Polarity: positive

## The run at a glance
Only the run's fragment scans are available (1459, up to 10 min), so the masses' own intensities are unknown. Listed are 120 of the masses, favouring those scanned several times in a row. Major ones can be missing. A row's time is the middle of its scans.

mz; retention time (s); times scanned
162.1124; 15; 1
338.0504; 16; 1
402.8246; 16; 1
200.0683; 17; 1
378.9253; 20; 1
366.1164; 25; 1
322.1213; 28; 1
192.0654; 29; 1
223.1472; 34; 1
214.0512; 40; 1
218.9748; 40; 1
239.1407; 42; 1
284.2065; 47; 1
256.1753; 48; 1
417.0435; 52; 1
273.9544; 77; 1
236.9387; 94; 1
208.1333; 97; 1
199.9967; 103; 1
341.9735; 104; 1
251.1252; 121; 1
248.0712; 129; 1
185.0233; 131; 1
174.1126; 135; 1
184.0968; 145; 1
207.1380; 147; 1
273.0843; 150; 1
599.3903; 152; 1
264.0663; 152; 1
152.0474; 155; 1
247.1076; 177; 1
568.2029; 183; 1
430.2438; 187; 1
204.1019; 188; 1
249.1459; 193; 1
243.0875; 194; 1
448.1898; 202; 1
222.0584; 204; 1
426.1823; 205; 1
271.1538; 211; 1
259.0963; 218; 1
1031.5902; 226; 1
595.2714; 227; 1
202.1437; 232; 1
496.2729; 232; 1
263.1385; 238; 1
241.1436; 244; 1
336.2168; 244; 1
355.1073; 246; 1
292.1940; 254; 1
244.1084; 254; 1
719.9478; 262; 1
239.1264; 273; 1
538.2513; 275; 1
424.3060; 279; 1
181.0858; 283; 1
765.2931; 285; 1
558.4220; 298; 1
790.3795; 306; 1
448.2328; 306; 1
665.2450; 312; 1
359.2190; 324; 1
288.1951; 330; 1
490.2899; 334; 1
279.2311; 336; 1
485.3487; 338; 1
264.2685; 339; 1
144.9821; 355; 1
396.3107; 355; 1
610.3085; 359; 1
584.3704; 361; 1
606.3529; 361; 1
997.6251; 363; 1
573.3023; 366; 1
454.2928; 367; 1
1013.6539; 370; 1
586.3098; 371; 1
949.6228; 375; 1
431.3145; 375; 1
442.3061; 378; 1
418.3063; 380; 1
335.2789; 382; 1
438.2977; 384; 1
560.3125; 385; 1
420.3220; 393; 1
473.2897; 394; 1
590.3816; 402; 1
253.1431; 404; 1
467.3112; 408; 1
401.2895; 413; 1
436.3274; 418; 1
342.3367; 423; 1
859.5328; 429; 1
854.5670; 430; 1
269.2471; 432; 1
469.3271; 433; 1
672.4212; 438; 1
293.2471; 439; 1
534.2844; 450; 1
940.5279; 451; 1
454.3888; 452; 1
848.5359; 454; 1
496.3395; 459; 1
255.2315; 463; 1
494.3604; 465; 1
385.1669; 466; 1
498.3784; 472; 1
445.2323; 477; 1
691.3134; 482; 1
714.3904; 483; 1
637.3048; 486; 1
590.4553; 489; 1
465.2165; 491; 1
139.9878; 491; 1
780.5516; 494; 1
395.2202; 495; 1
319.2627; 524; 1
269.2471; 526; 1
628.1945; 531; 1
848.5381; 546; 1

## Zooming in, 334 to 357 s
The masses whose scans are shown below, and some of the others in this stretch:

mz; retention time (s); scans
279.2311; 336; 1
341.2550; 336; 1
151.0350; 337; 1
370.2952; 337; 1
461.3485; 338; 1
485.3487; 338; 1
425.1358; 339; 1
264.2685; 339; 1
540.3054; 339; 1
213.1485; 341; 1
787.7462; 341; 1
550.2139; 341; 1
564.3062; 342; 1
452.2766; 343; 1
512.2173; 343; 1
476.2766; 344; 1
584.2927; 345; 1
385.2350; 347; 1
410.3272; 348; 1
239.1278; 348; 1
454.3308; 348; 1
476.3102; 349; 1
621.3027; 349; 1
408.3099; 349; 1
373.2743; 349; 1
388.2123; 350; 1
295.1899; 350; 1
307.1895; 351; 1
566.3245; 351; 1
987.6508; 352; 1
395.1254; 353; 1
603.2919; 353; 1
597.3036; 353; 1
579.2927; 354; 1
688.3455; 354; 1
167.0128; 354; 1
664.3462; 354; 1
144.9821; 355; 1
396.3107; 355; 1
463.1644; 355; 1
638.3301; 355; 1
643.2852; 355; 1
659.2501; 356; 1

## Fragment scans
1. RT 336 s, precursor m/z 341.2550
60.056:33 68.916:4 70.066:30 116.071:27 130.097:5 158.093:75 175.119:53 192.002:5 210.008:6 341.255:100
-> Probably FA 11:1 amide of arginine, C17H32N4O3, as [M+H]+.
Peak formulas, by exact mass:
70.066 = C4H8N+
116.071 = C5H10NO2+
130.097 = C5H12N3O+
158.093 = C6H12N3O2+
175.119 = C6H15N4O2+
341.255 = C17H33N4O3+ precursor

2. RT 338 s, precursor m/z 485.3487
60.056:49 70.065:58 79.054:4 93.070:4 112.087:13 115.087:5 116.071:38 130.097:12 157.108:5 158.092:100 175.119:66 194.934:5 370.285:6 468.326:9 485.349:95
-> Likely formula C28H44N4O3 ([M+H]+, ion C28H45N4O3+). Class: Carboxylic acids and derivatives.
Peak formulas, by exact mass:
70.065 = C4H8N+
79.054 = C6H7+
93.070 = C7H9+
112.087 = C5H10N3+
115.087 = C5H11N2O+
116.071 = C5H10NO2+
130.097 = C5H12N3O+
157.108 = C6H13N4O+
158.092 = C6H12N3O2+
175.119 = C6H15N4O2+
370.285 = C23H36N3O+
485.349 = C28H45N4O3+ precursor

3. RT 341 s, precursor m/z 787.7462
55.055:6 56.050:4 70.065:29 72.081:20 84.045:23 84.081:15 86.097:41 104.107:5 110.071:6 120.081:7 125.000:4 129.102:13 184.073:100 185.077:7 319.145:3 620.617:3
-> Low-mass fragments fit 129.102 C6H13N2O+, 120.081 C8H10N+, 110.071 C5H8N3+, 86.097 C5H12N+, 84.081 C5H10N+, 84.045 C4H6NO+, 72.081 C4H10N+, 70.065 C4H8N+, 55.055 C4H7+. Possible markers: 84.081 (lysine or pipecolate immonium), 84.045 (glutamate or glutamine fragment), 70.065 (proline immonium). No confident formula. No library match.

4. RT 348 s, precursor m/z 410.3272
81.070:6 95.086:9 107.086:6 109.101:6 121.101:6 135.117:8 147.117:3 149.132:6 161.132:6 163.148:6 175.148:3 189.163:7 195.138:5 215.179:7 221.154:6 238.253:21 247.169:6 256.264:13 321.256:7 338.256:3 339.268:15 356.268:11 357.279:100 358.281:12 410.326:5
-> Composition C24H44NO4+; not identified further.
Peak formulas, by exact mass:
81.070 = C6H9+
95.086 = C7H11+
107.086 = C8H11+
109.101 = C8H13+
121.101 = C9H13+
135.117 = C10H15+
149.132 = C11H17+
161.132 = C12H17+
163.148 = C12H19+
189.163 = C14H21+
195.138 = C12H19O2+
215.179 = C16H23+
221.154 = C14H21O2+
238.253 = C16H32N+
256.264 = C16H34NO+
339.268 = C24H35O+
357.279 = C24H37O2+ loss of 2 H2O + NH3
410.326 = C24H44NO4+ precursor

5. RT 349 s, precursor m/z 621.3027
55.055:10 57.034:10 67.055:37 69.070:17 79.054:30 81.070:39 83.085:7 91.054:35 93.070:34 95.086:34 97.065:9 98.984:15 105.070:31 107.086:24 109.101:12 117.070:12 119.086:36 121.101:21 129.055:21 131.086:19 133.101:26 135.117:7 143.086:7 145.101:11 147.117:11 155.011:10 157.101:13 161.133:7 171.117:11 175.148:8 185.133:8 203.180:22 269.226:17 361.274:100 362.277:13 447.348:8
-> Tentatively the lipid LPI 20:4 (C29H49O12P, [M+H]+).
Peak formulas, by exact mass:
55.055 = C4H7+
57.034 = C3H5O+
67.055 = C5H7+
69.070 = C5H9+
79.054 = C6H7+
81.070 = C6H9+
83.085 = C6H11+
91.054 = C7H7+
93.070 = C7H9+
95.086 = C7H11+
97.065 = C6H9O+
98.984 = H4O4P+
105.070 = C8H9+
107.086 = C8H11+
109.101 = C8H13+
117.070 = C9H9+
119.086 = C9H11+
121.101 = C9H13+
129.055 = C6H9O3+
131.086 = C10H11+
133.101 = C10H13+
135.117 = C10H15+
143.086 = C11H11+
145.101 = C11H13+
147.117 = C11H15+
155.011 = C3H8O5P+
157.101 = C12H13+
161.133 = C12H17+
171.117 = C13H15+
175.148 = C13H19+
185.133 = C14H17+
203.180 = C15H23+
269.226 = C20H29+
361.274 = C23H37O3+
447.348 = C28H47O4+

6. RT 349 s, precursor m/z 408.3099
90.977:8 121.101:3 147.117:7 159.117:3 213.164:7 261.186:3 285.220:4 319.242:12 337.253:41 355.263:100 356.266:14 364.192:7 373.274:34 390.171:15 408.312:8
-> Likely formula C24H38O4 ([M+NH4]+, ion C24H42NO4+). Class: Steroids and steroid derivatives.
Peak formulas, by exact mass:
147.117 = C11H15+
213.164 = C16H21+
319.242 = C24H31+
337.253 = C24H33O+
355.263 = C24H35O2+ loss of 2 H2O + NH3
373.274 = C24H37O3+ loss of H2O + NH3
408.312 = C24H42NO4+ precursor
Ranked candidates for C24H38O4 [M+NH4]+:
12alpha-hydroxy-3-oxo-5beta-cholan-24-oate, CC(CCC(=O)O)C1CCC2C3CCC4CC(=O)CCC4(C)C3CC(O)C12C 28%
7alpha-hydroxy-3-oxo-5beta-cholan-24-oate, CC(CCC(=O)O)C1CCC2C3C(O)CC4CC(=O)CCC4(C)C3CCC12C 21%
CC(CCC(=O)O)C1CCC2C3CC(=O)C4CC(O)CCC4(C)C3CCC12C 3%
other 48%

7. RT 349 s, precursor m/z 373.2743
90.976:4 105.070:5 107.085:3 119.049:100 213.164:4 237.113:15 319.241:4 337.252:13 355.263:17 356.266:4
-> Composition C24H37O3+; not identified further.
Peak formulas, by exact mass:
105.070 = C8H9+
119.049 = C8H7O+
337.252 = C24H33O+ loss of 2 H2O
355.263 = C24H35O2+ loss of H2O

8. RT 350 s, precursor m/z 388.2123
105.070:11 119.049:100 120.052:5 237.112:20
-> Likely formula C22H26O5 ([M+NH4]+, ion C22H30NO5+).
Peak formulas, by exact mass:
105.070 = C8H9+
119.049 = C8H7O+
237.112 = C13H17O4+

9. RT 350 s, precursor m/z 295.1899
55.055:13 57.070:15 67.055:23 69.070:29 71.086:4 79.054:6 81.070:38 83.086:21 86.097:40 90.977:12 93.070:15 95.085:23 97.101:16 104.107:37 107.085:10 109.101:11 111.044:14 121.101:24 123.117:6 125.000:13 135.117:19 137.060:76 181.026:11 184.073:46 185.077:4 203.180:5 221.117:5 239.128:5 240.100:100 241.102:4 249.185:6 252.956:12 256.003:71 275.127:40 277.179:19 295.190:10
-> Mass differences fit H2O to 277.179. Low-mass fragments fit 137.060 C8H9O2+, 135.117 C10H15+, 123.117 C9H15+, 121.101 C9H13+, 111.044 C6H7O2+, 109.101 C8H13+, 107.085 C8H11+, 104.107 C5H14NO+, 97.101 C7H13+, 95.085 C7H11+, 93.070 C7H9+, 86.097 C5H12N+, 83.086 C6H11+, 81.070 C6H9+, 79.054 C6H7+, 69.070 C5H9+, 67.055 C5H7+, 57.070 C4H9+, 55.055 C4H7+. Possible markers: 104.107 (choline). No confident formula. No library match.

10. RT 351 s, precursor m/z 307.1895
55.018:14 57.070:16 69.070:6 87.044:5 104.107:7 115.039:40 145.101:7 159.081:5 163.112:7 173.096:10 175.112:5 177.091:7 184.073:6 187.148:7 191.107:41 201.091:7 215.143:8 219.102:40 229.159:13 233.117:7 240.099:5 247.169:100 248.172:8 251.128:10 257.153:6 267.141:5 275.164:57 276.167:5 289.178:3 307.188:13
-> Best ion formula, uncertain: C18H27O4+. A better scan would help confirm this.
Peak formulas, by exact mass:
55.018 = C3H3O+
57.070 = C4H9+
69.070 = C5H9+
87.044 = C4H7O2+
115.039 = C5H7O3+
145.101 = C11H13+
159.081 = C11H11O+
163.112 = C11H15O+
173.096 = C12H13O+
175.112 = C12H15O+
177.091 = C11H13O2+
187.148 = C14H19+
191.107 = C12H15O2+
215.143 = C15H19O+ loss of C3H8O3
219.102 = C13H15O3+ loss of C5H12O
229.159 = C16H21O+ loss of C2H6O3
233.117 = C14H17O3+ loss of C4H10O
247.169 = C16H23O2+ loss of C2H4O2
251.128 = C14H19O4+ loss of C4H8
257.153 = C17H21O2+
275.164 = C17H23O3+ loss of CH4O
307.188 = C18H27O4+ precursor

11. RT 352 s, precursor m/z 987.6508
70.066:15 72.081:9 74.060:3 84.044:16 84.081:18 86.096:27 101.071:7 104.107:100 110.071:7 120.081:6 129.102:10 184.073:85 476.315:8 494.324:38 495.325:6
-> Low-mass fragments fit 129.102 C6H13N2O+, 120.081 C8H10N+, 110.071 C5H8N3+, 104.107 C5H14NO+, 101.071 C4H9N2O+, 86.096 C5H12N+, 84.081 C5H10N+, 84.044 C4H6NO+, 72.081 C4H10N+, 70.066 C4H8N+. Possible markers: 104.107 (choline), 84.081 (lysine or pipecolate immonium), 84.044 (glutamate or glutamine fragment). No confident formula. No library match.

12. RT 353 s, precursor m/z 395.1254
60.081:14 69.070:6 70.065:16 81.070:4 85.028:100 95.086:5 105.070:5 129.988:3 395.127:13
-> Low-mass fragments fit 95.086 C7H11+, 85.028 C4H5O2+, 70.065 C4H8N+, 69.070 C5H9+, 60.081 C3H10N+. Possible markers: 85.028 (the acylcarnitine marker), 70.065 (proline immonium). No confident formula. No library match.

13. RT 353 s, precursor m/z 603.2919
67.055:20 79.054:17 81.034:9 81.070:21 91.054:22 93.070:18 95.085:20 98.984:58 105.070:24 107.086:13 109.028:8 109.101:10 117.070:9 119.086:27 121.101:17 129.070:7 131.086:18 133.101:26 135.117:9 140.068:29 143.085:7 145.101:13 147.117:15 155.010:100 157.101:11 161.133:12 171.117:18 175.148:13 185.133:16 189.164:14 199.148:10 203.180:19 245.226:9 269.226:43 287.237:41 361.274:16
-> Appears at about the same time as scan 5, and together they fit one molecule, C29H49O12P, as [M+H]+ there and [M+H-H2O]+ here. That would make the ion C29H48O11P+.
Peak formulas, by exact mass:
67.055 = C5H7+
79.054 = C6H7+
81.034 = C5H5O+
81.070 = C6H9+
91.054 = C7H7+
93.070 = C7H9+
95.085 = C7H11+
98.984 = H4O4P+
105.070 = C8H9+
107.086 = C8H11+
109.028 = C6H5O2+
109.101 = C8H13+
117.070 = C9H9+
119.086 = C9H11+
121.101 = C9H13+
129.070 = C10H9+
131.086 = C10H11+
133.101 = C10H13+
135.117 = C10H15+
143.085 = C11H11+
145.101 = C11H13+
147.117 = C11H15+
155.010 = C3H8O5P+
157.101 = C12H13+
161.133 = C12H17+
171.117 = C13H15+
175.148 = C13H19+
185.133 = C14H17+
189.164 = C14H21+
199.148 = C15H19+
203.180 = C15H23+
245.226 = C18H29+
269.226 = C20H29+
287.237 = C20H31O+
361.274 = C23H37O3+

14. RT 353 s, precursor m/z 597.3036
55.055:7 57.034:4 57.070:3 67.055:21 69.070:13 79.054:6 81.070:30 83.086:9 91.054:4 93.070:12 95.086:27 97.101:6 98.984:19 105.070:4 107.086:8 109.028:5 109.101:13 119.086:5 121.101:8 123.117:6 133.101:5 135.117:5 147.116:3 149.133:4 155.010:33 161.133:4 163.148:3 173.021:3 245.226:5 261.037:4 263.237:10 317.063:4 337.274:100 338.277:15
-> Tentatively the lipid LPI 18:2 (C27H49O12P, [M+H]+).
Peak formulas, by exact mass:
55.055 = C4H7+
67.055 = C5H7+
69.070 = C5H9+
79.054 = C6H7+
81.070 = C6H9+
83.086 = C6H11+
91.054 = C7H7+
93.070 = C7H9+
95.086 = C7H11+
97.101 = C7H13+
98.984 = H4O4P+
105.070 = C8H9+
107.086 = C8H11+
109.028 = C6H5O2+
109.101 = C8H13+
119.086 = C9H11+
121.101 = C9H13+
123.117 = C9H15+
133.101 = C10H13+
135.117 = C10H15+
149.133 = C11H17+
155.010 = C3H8O5P+
245.226 = C18H29+
263.237 = C18H31O+
337.274 = C21H37O3+

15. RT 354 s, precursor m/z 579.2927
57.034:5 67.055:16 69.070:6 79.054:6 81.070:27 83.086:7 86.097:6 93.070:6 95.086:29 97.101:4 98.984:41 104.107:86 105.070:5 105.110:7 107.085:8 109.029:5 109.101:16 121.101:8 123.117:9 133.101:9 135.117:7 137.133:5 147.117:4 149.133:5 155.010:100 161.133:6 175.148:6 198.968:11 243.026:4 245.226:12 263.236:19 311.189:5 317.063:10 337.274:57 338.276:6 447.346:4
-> Comes out with scan 14, and the two masses fit one molecule, C27H49O12P, as [M+H]+ there and [M+H-H2O]+ here. Tentatively the lipid LPI 18:2 (C27H49O12P, [M+H-H2O]+).
Peak formulas, by exact mass:
57.034 = C3H5O+
67.055 = C5H7+
69.070 = C5H9+
79.054 = C6H7+
81.070 = C6H9+
83.086 = C6H11+
93.070 = C7H9+
95.086 = C7H11+
97.101 = C7H13+
98.984 = H4O4P+
105.070 = C8H9+
107.085 = C8H11+
109.029 = C6H5O2+
109.101 = C8H13+
121.101 = C9H13+
123.117 = C9H15+
133.101 = C10H13+
135.117 = C10H15+
137.133 = C10H17+
147.117 = C11H15+
149.133 = C11H17+
155.010 = C3H8O5P+
161.133 = C12H17+
175.148 = C13H19+
243.026 = C6H12O8P+
245.226 = C18H29+
263.236 = C18H31O+
317.063 = C9H18O10P+
337.274 = C21H37O3+

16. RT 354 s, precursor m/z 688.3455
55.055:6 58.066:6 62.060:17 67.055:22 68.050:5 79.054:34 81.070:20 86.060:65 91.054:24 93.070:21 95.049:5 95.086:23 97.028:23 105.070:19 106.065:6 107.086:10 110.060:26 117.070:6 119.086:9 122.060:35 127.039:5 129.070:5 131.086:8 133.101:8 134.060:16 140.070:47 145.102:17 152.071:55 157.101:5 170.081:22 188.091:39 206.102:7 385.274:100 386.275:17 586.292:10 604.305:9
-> [M+H]+ of C33H54NO12P; a weak lead is CCC=CCC=CCC=CCC=CCC=CCC=CCCC(=O)OC(CO)COP(=O)(O)OCCNCC1(O)OCC(O)C(O)C1O or something close to it.
Peak formulas, by exact mass:
55.055 = C4H7+
58.066 = C3H8N+
62.060 = C2H8NO+
67.055 = C5H7+
68.050 = C4H6N+
79.054 = C6H7+
81.070 = C6H9+
86.060 = C4H8NO+
91.054 = C7H7+
93.070 = C7H9+
95.049 = C6H7O+
95.086 = C7H11+
97.028 = C5H5O2+
105.070 = C8H9+
106.065 = C7H8N+
107.086 = C8H11+
110.060 = C6H8NO+
117.070 = C9H9+
119.086 = C9H11+
122.060 = C7H8NO+
127.039 = C6H7O3+
129.070 = C10H9+
131.086 = C10H11+
133.101 = C10H13+
134.060 = C8H8NO+
140.070 = C7H10NO2+
145.102 = C11H13+
152.071 = C8H10NO2+
157.101 = C12H13+
170.081 = C8H12NO3+
188.091 = C8H14NO4+
206.102 = C8H16NO5+
385.274 = C25H37O3+
586.292 = C32H45NO7P+
604.305 = C32H47NO8P+

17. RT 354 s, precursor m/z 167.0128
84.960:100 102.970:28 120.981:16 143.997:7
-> Reads as inorganic or metal-containing ion.

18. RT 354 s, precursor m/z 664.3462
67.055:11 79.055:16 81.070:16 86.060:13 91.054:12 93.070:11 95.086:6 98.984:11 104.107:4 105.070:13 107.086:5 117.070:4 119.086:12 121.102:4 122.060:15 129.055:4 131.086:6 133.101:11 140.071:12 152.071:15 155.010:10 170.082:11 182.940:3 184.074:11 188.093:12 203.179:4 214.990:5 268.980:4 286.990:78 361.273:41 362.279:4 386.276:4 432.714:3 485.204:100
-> Best ion formula, uncertain: C31H55NO12P+. A better scan would help confirm this.
Peak formulas, by exact mass:
67.055 = C5H7+
79.055 = C6H7+
81.070 = C6H9+
86.060 = C4H8NO+
91.054 = C7H7+
93.070 = C7H9+
95.086 = C7H11+
98.984 = H4O4P+
105.070 = C8H9+
107.086 = C8H11+
117.070 = C9H9+
119.086 = C9H11+
122.060 = C7H8NO+
129.055 = C6H9O3+
131.086 = C10H11+
133.101 = C10H13+
140.071 = C7H10NO2+
152.071 = C8H10NO2+
155.010 = C3H8O5P+
170.082 = C8H12NO3+
184.074 = C5H15NO4P+
203.179 = C15H23+
361.273 = C23H37O3+

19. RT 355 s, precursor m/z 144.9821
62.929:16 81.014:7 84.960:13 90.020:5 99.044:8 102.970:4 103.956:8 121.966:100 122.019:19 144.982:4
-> Reads as inorganic or metal-containing ion.

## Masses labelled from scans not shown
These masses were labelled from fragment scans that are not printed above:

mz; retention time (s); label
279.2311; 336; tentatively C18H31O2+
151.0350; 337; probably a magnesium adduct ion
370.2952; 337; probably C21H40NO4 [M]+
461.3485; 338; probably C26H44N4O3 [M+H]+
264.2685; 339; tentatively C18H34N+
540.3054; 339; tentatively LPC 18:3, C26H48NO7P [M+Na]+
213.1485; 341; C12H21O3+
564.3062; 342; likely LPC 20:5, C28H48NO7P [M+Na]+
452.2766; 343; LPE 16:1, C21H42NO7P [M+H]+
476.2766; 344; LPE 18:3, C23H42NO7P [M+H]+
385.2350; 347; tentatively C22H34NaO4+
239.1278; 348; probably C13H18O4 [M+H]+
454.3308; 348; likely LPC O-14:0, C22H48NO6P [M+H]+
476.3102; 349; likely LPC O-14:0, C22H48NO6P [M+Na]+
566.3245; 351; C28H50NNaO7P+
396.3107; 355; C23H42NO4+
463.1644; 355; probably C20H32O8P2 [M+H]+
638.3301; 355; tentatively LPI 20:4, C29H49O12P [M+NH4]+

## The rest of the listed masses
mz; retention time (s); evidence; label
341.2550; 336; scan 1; likely FA 11:1 amide of arginine, C17H32N4O3 [M+H]+
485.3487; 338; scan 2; probably C28H44N4O3 [M+H]+
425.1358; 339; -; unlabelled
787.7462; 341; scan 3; unlabelled
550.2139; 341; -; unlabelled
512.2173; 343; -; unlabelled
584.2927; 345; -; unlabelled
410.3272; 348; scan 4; C24H44NO4+
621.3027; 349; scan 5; tentatively LPI 20:4, C29H49O12P [M+H]+
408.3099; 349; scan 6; probably C24H38O4 [M+NH4]+
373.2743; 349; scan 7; C24H37O3+
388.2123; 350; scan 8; probably C22H26O5 [M+NH4]+
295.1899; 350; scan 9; unlabelled
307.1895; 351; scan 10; tentatively C18H27O4+
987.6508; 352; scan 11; unlabelled
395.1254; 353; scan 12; unlabelled
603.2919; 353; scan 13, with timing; probably [M+H-H2O]+ of the molecule that gives 621.3027 (tentatively LPI 20:4)
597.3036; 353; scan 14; tentatively LPI 18:2, C27H49O12P [M+H]+
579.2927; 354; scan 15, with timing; probably [M+H-H2O]+ of the molecule that gives 597.3036 (tentatively LPI 18:2)
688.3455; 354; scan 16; tentatively CCC=CCC=CCC=CCC=CCC=CCC=CCCC(=O)OC(CO)COP(=O)(O)OCCNCC1(O)OCC(O)C(O)C1O or an isomer, C33H54NO12P [M+H]+
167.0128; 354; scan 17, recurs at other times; probably an inorganic or metal-containing ion (perhaps background, or a peak's tail)
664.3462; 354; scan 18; tentatively C31H55NO12P+
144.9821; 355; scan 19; probably an inorganic or metal-containing ion
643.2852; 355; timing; probably [M+Na]+ of the molecule that gives 638.3301 (tentatively LPI 20:4)
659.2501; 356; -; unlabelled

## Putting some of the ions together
- At 349 s, 2 masses probably come from one molecule, tentatively LPI 20:4 (C29H49O12P): 621.3027 [M+H]+ and 603.2919 [M+H-H2O]+.
- At 353 s, 2 masses probably come from one molecule, tentatively LPI 18:2 (C27H49O12P): 597.3036 [M+H]+ and 579.2927 [M+H-H2O]+.
- At 355 s, 2 masses probably come from one molecule, tentatively LPI 20:4 (C29H49O12P): 638.3301 [M+NH4]+ and 643.2852 [M+Na]+.